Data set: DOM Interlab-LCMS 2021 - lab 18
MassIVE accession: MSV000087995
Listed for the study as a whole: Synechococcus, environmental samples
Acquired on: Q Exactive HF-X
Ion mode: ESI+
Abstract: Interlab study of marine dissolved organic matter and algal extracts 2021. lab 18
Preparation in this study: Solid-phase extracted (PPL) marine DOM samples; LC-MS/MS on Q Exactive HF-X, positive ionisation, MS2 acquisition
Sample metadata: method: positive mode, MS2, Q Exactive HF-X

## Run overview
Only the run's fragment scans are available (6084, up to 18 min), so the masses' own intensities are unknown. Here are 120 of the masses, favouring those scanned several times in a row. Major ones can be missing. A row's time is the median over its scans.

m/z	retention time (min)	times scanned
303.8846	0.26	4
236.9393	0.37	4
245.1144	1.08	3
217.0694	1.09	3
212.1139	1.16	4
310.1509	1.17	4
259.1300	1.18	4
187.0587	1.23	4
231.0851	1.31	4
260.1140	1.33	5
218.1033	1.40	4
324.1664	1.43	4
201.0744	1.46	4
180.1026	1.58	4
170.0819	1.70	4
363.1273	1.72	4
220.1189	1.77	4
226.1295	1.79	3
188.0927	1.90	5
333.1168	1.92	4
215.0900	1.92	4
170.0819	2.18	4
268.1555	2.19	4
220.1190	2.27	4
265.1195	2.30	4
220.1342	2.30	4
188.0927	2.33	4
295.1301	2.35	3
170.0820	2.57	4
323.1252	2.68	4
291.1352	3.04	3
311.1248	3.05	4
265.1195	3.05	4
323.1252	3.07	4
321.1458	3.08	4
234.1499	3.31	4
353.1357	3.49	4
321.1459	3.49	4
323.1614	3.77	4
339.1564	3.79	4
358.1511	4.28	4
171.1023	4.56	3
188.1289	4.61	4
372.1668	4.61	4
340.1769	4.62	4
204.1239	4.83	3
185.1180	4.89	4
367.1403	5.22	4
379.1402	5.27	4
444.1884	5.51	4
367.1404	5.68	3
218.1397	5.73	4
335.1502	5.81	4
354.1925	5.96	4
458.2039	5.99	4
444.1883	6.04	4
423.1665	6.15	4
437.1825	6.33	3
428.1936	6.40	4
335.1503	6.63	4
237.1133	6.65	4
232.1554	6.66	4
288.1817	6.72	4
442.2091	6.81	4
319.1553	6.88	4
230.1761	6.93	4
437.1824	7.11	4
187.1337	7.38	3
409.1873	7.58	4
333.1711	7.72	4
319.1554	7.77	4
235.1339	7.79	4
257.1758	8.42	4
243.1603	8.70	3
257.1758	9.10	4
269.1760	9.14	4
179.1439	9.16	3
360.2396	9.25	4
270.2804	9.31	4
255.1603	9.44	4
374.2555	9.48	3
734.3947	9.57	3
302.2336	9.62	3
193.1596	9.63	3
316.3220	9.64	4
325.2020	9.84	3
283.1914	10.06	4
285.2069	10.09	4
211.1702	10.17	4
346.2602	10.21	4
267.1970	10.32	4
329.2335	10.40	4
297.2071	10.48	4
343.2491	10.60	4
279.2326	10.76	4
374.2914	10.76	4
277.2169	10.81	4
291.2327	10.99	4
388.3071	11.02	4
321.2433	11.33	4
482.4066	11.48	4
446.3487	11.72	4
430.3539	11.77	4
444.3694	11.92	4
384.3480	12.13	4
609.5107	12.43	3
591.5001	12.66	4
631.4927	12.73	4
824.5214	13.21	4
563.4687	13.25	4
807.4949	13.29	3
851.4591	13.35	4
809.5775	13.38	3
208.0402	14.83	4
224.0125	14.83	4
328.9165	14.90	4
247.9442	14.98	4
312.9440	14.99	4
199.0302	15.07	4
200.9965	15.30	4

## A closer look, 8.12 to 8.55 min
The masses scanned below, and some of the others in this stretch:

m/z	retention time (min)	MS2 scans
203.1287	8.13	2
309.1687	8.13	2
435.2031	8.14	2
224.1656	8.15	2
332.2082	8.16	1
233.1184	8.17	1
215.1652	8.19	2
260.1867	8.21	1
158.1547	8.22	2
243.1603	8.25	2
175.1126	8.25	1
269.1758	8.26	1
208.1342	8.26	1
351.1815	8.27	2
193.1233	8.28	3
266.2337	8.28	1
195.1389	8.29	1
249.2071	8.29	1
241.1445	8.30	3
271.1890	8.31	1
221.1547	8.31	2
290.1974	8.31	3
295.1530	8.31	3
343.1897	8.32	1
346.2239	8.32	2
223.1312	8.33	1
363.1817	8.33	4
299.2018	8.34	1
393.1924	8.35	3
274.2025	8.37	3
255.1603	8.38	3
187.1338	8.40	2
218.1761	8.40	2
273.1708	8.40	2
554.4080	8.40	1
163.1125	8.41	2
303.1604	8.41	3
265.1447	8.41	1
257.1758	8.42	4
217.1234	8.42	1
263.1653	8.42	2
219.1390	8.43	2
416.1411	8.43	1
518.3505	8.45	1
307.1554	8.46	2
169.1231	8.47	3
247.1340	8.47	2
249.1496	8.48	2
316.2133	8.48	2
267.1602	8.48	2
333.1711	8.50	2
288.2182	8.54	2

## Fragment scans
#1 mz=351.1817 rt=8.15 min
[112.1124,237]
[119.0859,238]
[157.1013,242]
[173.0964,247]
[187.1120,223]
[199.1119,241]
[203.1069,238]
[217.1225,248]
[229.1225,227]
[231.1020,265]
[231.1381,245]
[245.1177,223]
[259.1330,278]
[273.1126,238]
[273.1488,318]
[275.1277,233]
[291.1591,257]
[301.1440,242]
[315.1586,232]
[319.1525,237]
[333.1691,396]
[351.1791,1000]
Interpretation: Ion C19H27O6+, likely [M+H]+ of C19H26O6; structure open.
Peak assignments:
- 119.0859 = C9H11+
- 157.1013 = C12H13+
- 173.0964 = C12H13O+
- 187.1120 = C13H15O+
- 199.1119 = C14H15O+
- 203.1069 = C13H15O2+
- 217.1225 = C14H17O2+
- 229.1225 = C15H17O2+
- 231.1020 = C14H15O3+
- 231.1381 = C15H19O2+
- 245.1177 = C15H17O3+
- 259.1330 = C16H19O3+ (loss of C3H8O3)
- 273.1126 = C16H17O4+
- 273.1488 = C17H21O3+ (loss of C2H6O3)
- 275.1277 = C16H19O4+ (loss of C3H8O2)
- 291.1591 = C17H23O4+ (loss of C2H4O2)
- 301.1440 = C18H21O4+
- 315.1586 = C19H23O4+ (loss of 2 H2O)
- 333.1691 = C19H25O5+ (loss of H2O)
- 351.1791 = precursor

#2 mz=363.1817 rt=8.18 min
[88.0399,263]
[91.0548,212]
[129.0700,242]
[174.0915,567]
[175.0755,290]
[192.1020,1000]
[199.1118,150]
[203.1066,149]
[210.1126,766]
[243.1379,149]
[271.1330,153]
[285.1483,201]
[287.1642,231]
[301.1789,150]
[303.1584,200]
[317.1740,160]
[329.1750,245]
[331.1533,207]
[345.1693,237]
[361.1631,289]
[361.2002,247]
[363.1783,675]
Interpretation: Ion formula C20H27O6+; adduct and structure open.

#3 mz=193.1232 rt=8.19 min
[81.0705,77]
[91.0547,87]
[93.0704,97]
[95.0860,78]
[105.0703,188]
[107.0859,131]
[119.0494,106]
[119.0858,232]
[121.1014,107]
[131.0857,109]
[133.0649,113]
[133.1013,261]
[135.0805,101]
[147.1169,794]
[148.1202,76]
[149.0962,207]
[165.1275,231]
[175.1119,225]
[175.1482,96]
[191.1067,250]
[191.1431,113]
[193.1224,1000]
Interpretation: Ion formula C12H17O2+; adduct and structure open.
Peak assignments:
- 81.0705 = C6H9+
- 91.0547 = C7H7+
- 93.0704 = C7H9+
- 95.0860 = C7H11+ (loss of C5H6O2)
- 105.0703 = C8H9+ (loss of C4H8O2)
- 107.0859 = C8H11+ (loss of C4H6O2)
- 119.0494 = C8H7O+ (loss of C4H10O)
- 119.0858 = C9H11+ (loss of C3H6O2)
- 121.1014 = C9H13+ (loss of C3H4O2)
- 131.0857 = C10H11+ (loss of C2H6O2)
- 133.0649 = C9H9O+ (loss of C3H8O)
- 133.1013 = C10H13+ (loss of C2H4O2)
- 135.0805 = C9H11O+ (loss of C3H6O)
- 147.1169 = C11H15+ (loss of CH2O2)
- 149.0962 = C10H13O+ (loss of C2H4O)
- 165.1275 = C11H17O+ (loss of CO)
- 175.1119 = C12H15O+ (loss of H2O)
- 193.1224 = precursor

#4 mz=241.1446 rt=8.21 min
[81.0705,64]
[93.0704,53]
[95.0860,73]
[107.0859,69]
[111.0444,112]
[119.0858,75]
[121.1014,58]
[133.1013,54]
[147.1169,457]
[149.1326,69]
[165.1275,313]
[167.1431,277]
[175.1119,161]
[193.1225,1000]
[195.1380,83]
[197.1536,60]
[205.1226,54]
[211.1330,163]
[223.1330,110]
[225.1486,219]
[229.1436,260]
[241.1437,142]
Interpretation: Ion formula C13H21O4+; adduct and structure open.
Peak assignments:
- 81.0705 = C6H9+
- 93.0704 = C7H9+
- 95.0860 = C7H11+
- 107.0859 = C8H11+
- 111.0444 = C6H7O2+
- 119.0858 = C9H11+
- 121.1014 = C9H13+
- 133.1013 = C10H13+
- 147.1169 = C11H15+ (loss of C2H6O4)
- 149.1326 = C11H17+ (loss of C2H4O4)
- 165.1275 = C11H17O+ (loss of C2H4O3)
- 167.1431 = C11H19O+ (loss of C2H2O3)
- 175.1119 = C12H15O+
- 193.1225 = C12H17O2+ (loss of CH4O2)
- 195.1380 = C12H19O2+ (loss of CH2O2)
- 197.1536 = C12H21O2+ (loss of CO2)
- 205.1226 = C13H17O2+ (loss of 2 H2O)
- 211.1330 = C12H19O3+ (loss of CH2O)
- 223.1330 = C13H19O3+ (loss of H2O)
- 241.1437 = precursor

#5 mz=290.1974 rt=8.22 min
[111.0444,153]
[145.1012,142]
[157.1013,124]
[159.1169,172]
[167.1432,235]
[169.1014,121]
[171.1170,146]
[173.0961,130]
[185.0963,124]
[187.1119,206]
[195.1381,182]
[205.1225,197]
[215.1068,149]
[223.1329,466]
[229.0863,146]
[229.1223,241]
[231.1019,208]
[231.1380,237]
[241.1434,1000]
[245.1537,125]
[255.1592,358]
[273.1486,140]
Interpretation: Ion C14H28NO5+, likely [M+NH4]+ of C14H24O5; structure open.
Peak assignments:
- 111.0444 = C6H7O2+
- 145.1012 = C11H13+
- 157.1013 = C12H13+
- 159.1169 = C12H15+
- 167.1432 = C11H19O+
- 171.1170 = C13H15+
- 173.0961 = C12H13O+
- 187.1119 = C13H15O+
- 195.1381 = C12H19O2+
- 205.1225 = C13H17O2+
- 223.1329 = C13H19O3+
- 241.1434 = C13H21O4+
- 255.1592 = C14H23O4+ (loss of H2O + NH3)

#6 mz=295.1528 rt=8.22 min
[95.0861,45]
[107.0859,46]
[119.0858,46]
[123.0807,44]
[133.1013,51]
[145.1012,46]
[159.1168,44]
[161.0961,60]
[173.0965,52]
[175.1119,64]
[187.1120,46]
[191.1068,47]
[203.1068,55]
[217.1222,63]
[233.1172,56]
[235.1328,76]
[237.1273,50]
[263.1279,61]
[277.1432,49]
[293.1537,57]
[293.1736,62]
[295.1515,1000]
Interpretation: Comes out with scan 5, and together they fit one molecule, C14H24O5, as [M+NH4]+ there and [M+Na]+ here. So this ion is probably C14H24NaO5+.
Peak assignments:
- 95.0861 = C7H11+
- 107.0859 = C8H11+
- 119.0858 = C9H11+
- 123.0807 = C8H11O+
- 133.1013 = C10H13+
- 145.1012 = C11H13+
- 159.1168 = C12H15+
- 161.0961 = C11H13O+
- 173.0965 = C12H13O+
- 175.1119 = C12H15O+
- 187.1120 = C13H15O+
- 191.1068 = C12H15O2+
- 203.1068 = C13H15O2+
- 217.1222 = C14H17O2+
- 235.1328 = C14H19O3+
- 277.1432 = C14H22NaO4+ (loss of H2O)
- 295.1515 = precursor

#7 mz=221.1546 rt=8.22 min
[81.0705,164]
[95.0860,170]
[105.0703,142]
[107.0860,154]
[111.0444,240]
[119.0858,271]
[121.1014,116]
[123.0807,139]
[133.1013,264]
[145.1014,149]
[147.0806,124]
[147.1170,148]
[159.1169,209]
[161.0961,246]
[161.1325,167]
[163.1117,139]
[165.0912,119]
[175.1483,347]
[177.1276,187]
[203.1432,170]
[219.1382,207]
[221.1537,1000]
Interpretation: Ion formula C14H21O2+; adduct and structure open.
Peak assignments:
- 81.0705 = C6H9+
- 95.0860 = C7H11+
- 105.0703 = C8H9+
- 107.0860 = C8H11+
- 111.0444 = C6H7O2+
- 119.0858 = C9H11+
- 121.1014 = C9H13+
- 123.0807 = C8H11O+ (loss of C6H10O)
- 133.1013 = C10H13+ (loss of C4H8O2)
- 145.1014 = C11H13+ (loss of C3H8O2)
- 147.0806 = C10H11O+ (loss of C4H10O)
- 147.1170 = C11H15+ (loss of C3H6O2)
- 159.1169 = C12H15+ (loss of C2H6O2)
- 161.0961 = C11H13O+ (loss of C3H8O)
- 161.1325 = C12H17+ (loss of C2H4O2)
- 163.1117 = C11H15O+ (loss of C3H6O)
- 165.0912 = C10H13O2+ (loss of C4H8)
- 175.1483 = C13H19+ (loss of CH2O2)
- 177.1276 = C12H17O+ (loss of C2H4O)
- 203.1432 = C14H19O+ (loss of H2O)
- 221.1537 = precursor

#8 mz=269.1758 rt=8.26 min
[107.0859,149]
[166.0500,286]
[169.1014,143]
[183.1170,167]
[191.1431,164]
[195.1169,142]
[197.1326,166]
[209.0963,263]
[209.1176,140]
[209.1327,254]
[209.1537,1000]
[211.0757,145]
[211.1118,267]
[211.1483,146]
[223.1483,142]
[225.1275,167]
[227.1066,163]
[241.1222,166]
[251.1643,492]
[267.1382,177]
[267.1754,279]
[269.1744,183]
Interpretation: Ion formula C15H25O4+; adduct and structure open.
Possible structures for C15H24O4 [M+H]+ (probability):
- Deoxydihydro-artemisinin, CC1CCC2C(C)C(O)OC3OC4(C)CCC1C32O4 0.13
- CCCC1C(=O)C(C)C(=O)C(C(=O)OC)C1CCC 0.05
- CCCC1C(=O)C(C)C(CCC)C(C(=O)OC)C1=O 0.03
- something else 0.79
Peak assignments:
- 107.0859 = C8H11+
- 169.1014 = C13H13+
- 183.1170 = C14H15+
- 191.1431 = C13H19O+ (loss of C2H6O3)
- 197.1326 = C15H17+
- 209.1176 = C12H17O3+ (loss of C3H8O)
- 209.1537 = C13H21O2+ (loss of C2H4O2)
- 251.1643 = C15H23O3+ (loss of H2O)
- 269.1744 = precursor

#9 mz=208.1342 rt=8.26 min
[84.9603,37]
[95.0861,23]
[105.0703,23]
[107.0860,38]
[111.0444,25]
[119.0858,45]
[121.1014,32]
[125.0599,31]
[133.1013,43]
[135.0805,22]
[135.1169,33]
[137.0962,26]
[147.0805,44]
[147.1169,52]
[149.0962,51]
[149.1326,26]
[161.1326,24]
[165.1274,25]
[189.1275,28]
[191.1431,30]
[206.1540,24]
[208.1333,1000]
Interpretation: Ion formula C12H18NO2+; adduct and structure open.
Peak assignments:
- 95.0861 = C7H11+
- 105.0703 = C8H9+
- 107.0860 = C8H11+
- 111.0444 = C6H7O2+ (loss of C6H11N)
- 119.0858 = C9H11+ (loss of C3H7NO2)
- 121.1014 = C9H13+ (loss of C3H5NO2)
- 125.0599 = C7H9O2+ (loss of C5H9N)
- 133.1013 = C10H13+ (loss of C2H5NO2)
- 135.0805 = C9H11O+ (loss of C3H7NO)
- 135.1169 = C10H15+ (loss of C2H3NO2)
- 137.0962 = C9H13O+ (loss of C3H5NO)
- 147.0805 = C10H11O+ (loss of C2H7NO)
- 147.1169 = C11H15+ (loss of CH3NO2)
- 149.0962 = C10H13O+ (loss of C2H5NO)
- 149.1326 = C11H17+ (loss of CHNO2)
- 165.1274 = C11H17O+ (loss of HNCO)
- 208.1333 = precursor

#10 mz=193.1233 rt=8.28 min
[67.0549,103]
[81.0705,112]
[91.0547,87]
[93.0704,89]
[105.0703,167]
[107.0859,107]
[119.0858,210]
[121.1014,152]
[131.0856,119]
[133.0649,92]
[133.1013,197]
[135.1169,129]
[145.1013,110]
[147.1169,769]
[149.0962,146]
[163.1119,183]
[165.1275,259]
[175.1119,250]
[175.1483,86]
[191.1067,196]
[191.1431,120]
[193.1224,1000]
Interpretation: Ion formula C12H17O2+; adduct and structure open.
Peak assignments:
- 67.0549 = C5H7+
- 81.0705 = C6H9+
- 91.0547 = C7H7+
- 93.0704 = C7H9+
- 105.0703 = C8H9+ (loss of C4H8O2)
- 107.0859 = C8H11+ (loss of C4H6O2)
- 119.0858 = C9H11+ (loss of C3H6O2)
- 121.1014 = C9H13+ (loss of C3H4O2)
- 131.0856 = C10H11+ (loss of C2H6O2)
- 133.0649 = C9H9O+ (loss of C3H8O)
- 133.1013 = C10H13+ (loss of C2H4O2)
- 135.1169 = C10H15+ (loss of C2H2O2)
- 145.1013 = C11H13+ (loss of CH4O2)
- 147.1169 = C11H15+ (loss of CH2O2)
- 149.0962 = C10H13O+ (loss of C2H4O)
- 163.1119 = C11H15O+ (loss of CH2O)
- 165.1275 = C11H17O+ (loss of CO)
- 175.1119 = C12H15O+ (loss of H2O)
- 193.1224 = precursor

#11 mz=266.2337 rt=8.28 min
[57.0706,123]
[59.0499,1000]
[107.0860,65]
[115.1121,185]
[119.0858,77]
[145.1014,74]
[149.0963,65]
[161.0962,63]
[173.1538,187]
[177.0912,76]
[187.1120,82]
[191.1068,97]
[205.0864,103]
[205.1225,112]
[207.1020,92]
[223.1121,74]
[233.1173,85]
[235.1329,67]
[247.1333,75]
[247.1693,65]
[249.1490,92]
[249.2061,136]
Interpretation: Ion C13H32NO4+, likely [M+NH4]+ of C13H28O4; structure open.
Peak assignments:
- 57.0706 = C4H9+
- 59.0499 = C3H7O+
- 107.0860 = C8H11+
- 115.1121 = C7H15O+
- 119.0858 = C9H11+
- 173.1538 = C10H21O2+
- 249.2061 = C13H29O4+ (loss of NH3)

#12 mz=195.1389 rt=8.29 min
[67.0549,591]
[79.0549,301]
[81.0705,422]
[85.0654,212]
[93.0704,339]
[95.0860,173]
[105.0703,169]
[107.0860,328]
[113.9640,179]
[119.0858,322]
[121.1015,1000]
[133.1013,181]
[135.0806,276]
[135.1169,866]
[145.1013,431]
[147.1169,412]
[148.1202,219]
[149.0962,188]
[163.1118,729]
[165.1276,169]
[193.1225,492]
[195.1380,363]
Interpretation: Ion formula C12H19O2+; adduct and structure open.
Peak assignments:
- 67.0549 = C5H7+
- 79.0549 = C6H7+
- 81.0705 = C6H9+
- 85.0654 = C5H9O+
- 93.0704 = C7H9+
- 95.0860 = C7H11+
- 105.0703 = C8H9+ (loss of C4H10O2)
- 107.0860 = C8H11+ (loss of C4H8O2)
- 119.0858 = C9H11+ (loss of C3H8O2)
- 121.1015 = C9H13+ (loss of C3H6O2)
- 133.1013 = C10H13+ (loss of C2H6O2)
- 135.0806 = C9H11O+ (loss of C3H8O)
- 135.1169 = C10H15+ (loss of C2H4O2)
- 145.1013 = C11H13+
- 147.1169 = C11H15+ (loss of CH4O2)
- 149.0962 = C10H13O+ (loss of C2H6O)
- 163.1118 = C11H15O+ (loss of CH4O)
- 165.1276 = C11H17O+ (loss of CH2O)
- 195.1380 = precursor

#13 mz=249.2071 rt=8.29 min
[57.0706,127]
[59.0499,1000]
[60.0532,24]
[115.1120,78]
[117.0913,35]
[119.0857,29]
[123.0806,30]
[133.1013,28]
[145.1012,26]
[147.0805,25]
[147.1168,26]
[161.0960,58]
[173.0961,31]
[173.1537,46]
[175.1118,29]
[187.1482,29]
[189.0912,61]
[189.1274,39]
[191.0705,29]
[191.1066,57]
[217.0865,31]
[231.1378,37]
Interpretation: Appears at about the same time as scan 11, and together they fit one molecule, C13H28O4, as [M+NH4]+ there and [M+H]+ here. That would make the ion C13H29O4+.
Peak assignments:
- 57.0706 = C4H9+
- 59.0499 = C3H7O+
- 115.1120 = C7H15O+
- 173.1537 = C10H21O2+ (loss of C3H8O2)

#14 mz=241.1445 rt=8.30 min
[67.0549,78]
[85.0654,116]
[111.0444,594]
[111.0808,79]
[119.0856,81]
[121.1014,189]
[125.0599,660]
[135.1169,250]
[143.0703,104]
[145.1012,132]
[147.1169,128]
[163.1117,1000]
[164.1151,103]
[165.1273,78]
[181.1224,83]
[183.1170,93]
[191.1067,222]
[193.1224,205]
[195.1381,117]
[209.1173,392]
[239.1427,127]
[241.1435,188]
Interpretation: Ion formula C13H21O4+; adduct and structure open.
Peak assignments:
- 67.0549 = C5H7+
- 85.0654 = C5H9O+
- 111.0444 = C6H7O2+
- 111.0808 = C7H11O+
- 119.0856 = C9H11+
- 121.1014 = C9H13+
- 125.0599 = C7H9O2+
- 135.1169 = C10H15+
- 143.0703 = C7H11O3+ (loss of C6H10O)
- 145.1012 = C11H13+
- 147.1169 = C11H15+ (loss of C2H6O4)
- 163.1117 = C11H15O+ (loss of C2H6O3)
- 165.1273 = C11H17O+ (loss of C2H4O3)
- 181.1224 = C11H17O2+ (loss of C2H4O2)
- 191.1067 = C12H15O2+
- 193.1224 = C12H17O2+ (loss of CH4O2)
- 195.1381 = C12H19O2+ (loss of CH2O2)
- 209.1173 = C12H17O3+ (loss of CH4O)
- 241.1435 = precursor

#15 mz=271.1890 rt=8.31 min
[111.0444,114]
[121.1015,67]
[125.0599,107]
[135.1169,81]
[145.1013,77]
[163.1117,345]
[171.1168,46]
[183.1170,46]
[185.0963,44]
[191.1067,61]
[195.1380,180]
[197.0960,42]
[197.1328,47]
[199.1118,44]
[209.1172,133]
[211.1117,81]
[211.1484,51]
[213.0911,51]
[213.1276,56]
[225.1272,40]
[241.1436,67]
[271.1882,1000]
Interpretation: Elutes with scan 11, and together they fit one molecule, C13H28O4, as [M+NH4]+ there and [M+Na]+ here. That would make the ion C13H28NaO4+.

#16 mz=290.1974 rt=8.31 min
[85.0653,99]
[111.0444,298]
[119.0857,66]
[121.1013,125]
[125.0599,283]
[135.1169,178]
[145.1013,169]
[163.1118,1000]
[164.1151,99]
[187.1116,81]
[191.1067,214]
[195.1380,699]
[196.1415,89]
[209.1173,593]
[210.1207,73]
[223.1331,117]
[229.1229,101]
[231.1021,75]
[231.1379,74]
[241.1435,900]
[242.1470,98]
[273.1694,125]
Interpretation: Ion formula C14H28NO5+; adduct and structure open.
Peak assignments:
- 85.0653 = C5H9O+
- 111.0444 = C6H7O2+
- 119.0857 = C9H11+
- 121.1013 = C9H13+
- 125.0599 = C7H9O2+
- 135.1169 = C10H15+
- 145.1013 = C11H13+
- 163.1118 = C11H15O+
- 187.1116 = C13H15O+
- 191.1067 = C12H15O2+
- 195.1380 = C12H19O2+
- 209.1173 = C12H17O3+
- 223.1331 = C13H19O3+
- 241.1435 = C13H21O4+
- 273.1694 = C14H25O5+ (loss of NH3)

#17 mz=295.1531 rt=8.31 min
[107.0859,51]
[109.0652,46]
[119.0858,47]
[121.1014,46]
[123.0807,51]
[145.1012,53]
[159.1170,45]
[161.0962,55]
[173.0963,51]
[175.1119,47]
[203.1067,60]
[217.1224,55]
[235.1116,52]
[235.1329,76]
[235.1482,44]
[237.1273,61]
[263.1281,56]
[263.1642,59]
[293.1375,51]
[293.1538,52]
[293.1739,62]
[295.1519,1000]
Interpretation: Elutes with scan 5, and the two masses fit one molecule, C14H24O5, as [M+NH4]+ there and [M+Na]+ here. The ion is then C14H24NaO5+.
Peak assignments:
- 107.0859 = C8H11+
- 109.0652 = C7H9O+
- 119.0858 = C9H11+
- 121.1014 = C9H13+
- 123.0807 = C8H11O+
- 145.1012 = C11H13+
- 159.1170 = C12H15+
- 161.0962 = C11H13O+
- 173.0963 = C12H13O+
- 175.1119 = C12H15O+
- 203.1067 = C13H15O2+
- 217.1224 = C14H17O2+
- 235.1329 = C14H19O3+
- 295.1519 = precursor

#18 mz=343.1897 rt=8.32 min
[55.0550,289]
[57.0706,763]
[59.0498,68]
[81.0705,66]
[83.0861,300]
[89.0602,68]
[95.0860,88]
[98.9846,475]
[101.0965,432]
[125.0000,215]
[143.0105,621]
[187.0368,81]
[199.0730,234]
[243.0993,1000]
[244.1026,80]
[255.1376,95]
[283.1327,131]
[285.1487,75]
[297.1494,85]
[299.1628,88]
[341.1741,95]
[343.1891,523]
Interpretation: Ion C14H32O7P+, likely [M+H]+ of C14H31O7P; structure open.
Peak assignments:
- 55.0550 = C4H7+
- 57.0706 = C4H9+
- 59.0498 = C3H7O+
- 81.0705 = C6H9+
- 83.0861 = C6H11+
- 89.0602 = C4H9O2+
- 95.0860 = C7H11+
- 98.9846 = H4O4P+
- 101.0965 = C6H13O+
- 125.0000 = C2H6O4P+
- 143.0105 = C2H8O5P+
- 187.0368 = C4H12O6P+
- 199.0730 = C6H16O5P+
- 243.0993 = C8H20O6P+
- 255.1376 = C10H24O5P+ (loss of C4H8O2)
- 283.1327 = C11H24O6P+ (loss of C3H8O)
- 299.1628 = C12H28O6P+ (loss of C2H4O)
- 343.1891 = precursor

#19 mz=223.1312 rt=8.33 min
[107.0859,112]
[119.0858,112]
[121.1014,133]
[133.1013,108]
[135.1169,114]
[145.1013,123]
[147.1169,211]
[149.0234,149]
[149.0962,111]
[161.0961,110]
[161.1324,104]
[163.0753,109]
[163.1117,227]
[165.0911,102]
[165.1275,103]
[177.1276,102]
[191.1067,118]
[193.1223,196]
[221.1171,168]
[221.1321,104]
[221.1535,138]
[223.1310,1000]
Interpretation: Tentative composition C11H20NaO3+.

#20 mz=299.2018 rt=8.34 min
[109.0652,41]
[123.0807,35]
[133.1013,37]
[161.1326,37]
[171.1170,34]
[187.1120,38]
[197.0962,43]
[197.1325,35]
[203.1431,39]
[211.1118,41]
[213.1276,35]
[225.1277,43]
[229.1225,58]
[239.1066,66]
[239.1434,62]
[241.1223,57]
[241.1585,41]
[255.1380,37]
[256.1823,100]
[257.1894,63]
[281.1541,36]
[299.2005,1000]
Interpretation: Tentative composition C20H27O2+.
Peak assignments:
- 109.0652 = C7H9O+
- 123.0807 = C8H11O+
- 133.1013 = C10H13+
- 161.1326 = C12H17+
- 171.1170 = C13H15+
- 187.1120 = C13H15O+
- 197.0962 = C14H13O+
- 197.1325 = C15H17+
- 203.1431 = C14H19O+ (loss of C6H8O)
- 211.1118 = C15H15O+ (loss of C5H12O)
- 213.1276 = C15H17O+ (loss of C5H10O)
- 225.1277 = C16H17O+ (loss of C4H10O)
- 229.1225 = C15H17O2+ (loss of C5H10)
- 239.1434 = C17H19O+ (loss of C3H8O)
- 241.1223 = C16H17O2+ (loss of C4H10)
- 241.1585 = C17H21O+ (loss of C3H6O)
- 255.1380 = C17H19O2+ (loss of C3H8)
- 256.1823 = C18H24O+•
- 299.2005 = precursor

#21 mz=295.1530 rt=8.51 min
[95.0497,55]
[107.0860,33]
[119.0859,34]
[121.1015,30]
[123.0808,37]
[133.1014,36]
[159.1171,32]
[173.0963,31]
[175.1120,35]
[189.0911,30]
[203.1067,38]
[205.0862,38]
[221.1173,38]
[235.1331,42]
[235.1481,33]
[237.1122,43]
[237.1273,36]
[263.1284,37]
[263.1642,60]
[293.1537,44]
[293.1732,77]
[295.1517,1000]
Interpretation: This mass peaks at the same time as that of scan 5, and the two masses fit one molecule, C14H24O5, as [M+NH4]+ there and [M+Na]+ here. That would make the ion C14H24NaO5+.
Peak assignments:
- 95.0497 = C6H7O+
- 107.0860 = C8H11+
- 119.0859 = C9H11+
- 121.1015 = C9H13+
- 123.0808 = C8H11O+
- 133.1014 = C10H13+
- 159.1171 = C12H15+
- 173.0963 = C12H13O+
- 175.1120 = C12H15O+
- 189.0911 = C12H13O2+
- 203.1067 = C13H15O2+
- 221.1173 = C13H17O3+
- 235.1331 = C14H19O3+
- 295.1517 = precursor

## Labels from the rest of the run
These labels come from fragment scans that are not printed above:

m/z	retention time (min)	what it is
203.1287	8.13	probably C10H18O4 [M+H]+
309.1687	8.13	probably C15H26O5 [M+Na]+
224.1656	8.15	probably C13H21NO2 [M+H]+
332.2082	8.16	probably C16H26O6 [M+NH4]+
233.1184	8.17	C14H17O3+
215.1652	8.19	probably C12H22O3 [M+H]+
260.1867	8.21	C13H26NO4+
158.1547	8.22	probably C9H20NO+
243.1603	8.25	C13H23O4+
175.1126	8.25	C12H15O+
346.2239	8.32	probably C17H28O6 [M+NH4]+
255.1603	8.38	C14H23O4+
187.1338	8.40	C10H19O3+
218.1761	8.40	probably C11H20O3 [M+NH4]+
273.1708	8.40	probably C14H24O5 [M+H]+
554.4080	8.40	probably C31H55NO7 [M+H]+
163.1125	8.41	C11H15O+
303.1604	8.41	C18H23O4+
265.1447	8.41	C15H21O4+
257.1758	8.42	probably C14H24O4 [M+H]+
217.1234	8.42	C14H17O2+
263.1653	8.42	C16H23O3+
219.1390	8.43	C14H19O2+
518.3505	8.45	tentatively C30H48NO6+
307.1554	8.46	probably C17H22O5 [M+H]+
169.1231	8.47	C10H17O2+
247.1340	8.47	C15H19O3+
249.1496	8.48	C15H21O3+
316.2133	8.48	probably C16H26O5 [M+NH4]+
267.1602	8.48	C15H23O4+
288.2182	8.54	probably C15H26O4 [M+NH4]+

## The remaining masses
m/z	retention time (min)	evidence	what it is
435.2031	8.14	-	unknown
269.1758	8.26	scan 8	C15H25O4+
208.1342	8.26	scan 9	C12H18NO2+
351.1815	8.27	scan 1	probably C19H26O6 [M+H]+
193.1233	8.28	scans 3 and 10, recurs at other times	C12H17O2+ (perhaps background, or a peak's tail)
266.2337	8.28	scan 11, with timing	probably [M+NH4]+ of the molecule that gives 249.2071 (C13H28O4)
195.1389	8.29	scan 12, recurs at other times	C12H19O2+ (perhaps background, or a peak's tail)
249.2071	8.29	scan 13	probably C13H28O4 [M+H]+
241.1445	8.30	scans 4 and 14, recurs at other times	C13H21O4+ (perhaps background, or a peak's tail)
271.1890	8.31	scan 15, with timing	probably [M+Na]+ of the molecule that gives 249.2071 (C13H28O4)
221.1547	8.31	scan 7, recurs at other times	C14H21O2+ (perhaps background, or a peak's tail)
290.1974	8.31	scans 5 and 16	probably C14H24O5 [M+NH4]+
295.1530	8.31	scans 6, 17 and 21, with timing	probably [M+Na]+ of the molecule that gives 290.1974 (C14H24O5)
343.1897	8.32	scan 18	probably C14H31O7P [M+H]+
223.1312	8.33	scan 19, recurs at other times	tentatively C11H20NaO3+ (perhaps background, or a peak's tail)
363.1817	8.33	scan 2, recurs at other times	probably C20H27O6+ (perhaps background, or a peak's tail)
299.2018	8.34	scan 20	tentatively C20H27O2+
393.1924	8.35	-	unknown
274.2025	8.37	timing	probably [M+NH4]+ of the molecule that gives 257.1758 (C14H24O4)
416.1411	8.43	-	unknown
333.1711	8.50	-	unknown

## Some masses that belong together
- At 8.29 min, 3 masses probably come from one molecule, C13H28O4: 249.2071 [M+H]+, 271.1890 [M+Na]+ and 266.2337 [M+NH4]+.
- At 8.31 min, 2 masses probably come from one molecule, C14H24O5: 290.1974 [M+NH4]+ and 295.1530 [M+Na]+.
- At 8.42 min, 2 masses probably come from one molecule, C14H24O4: 257.1758 [M+H]+ and 274.2025 [M+NH4]+.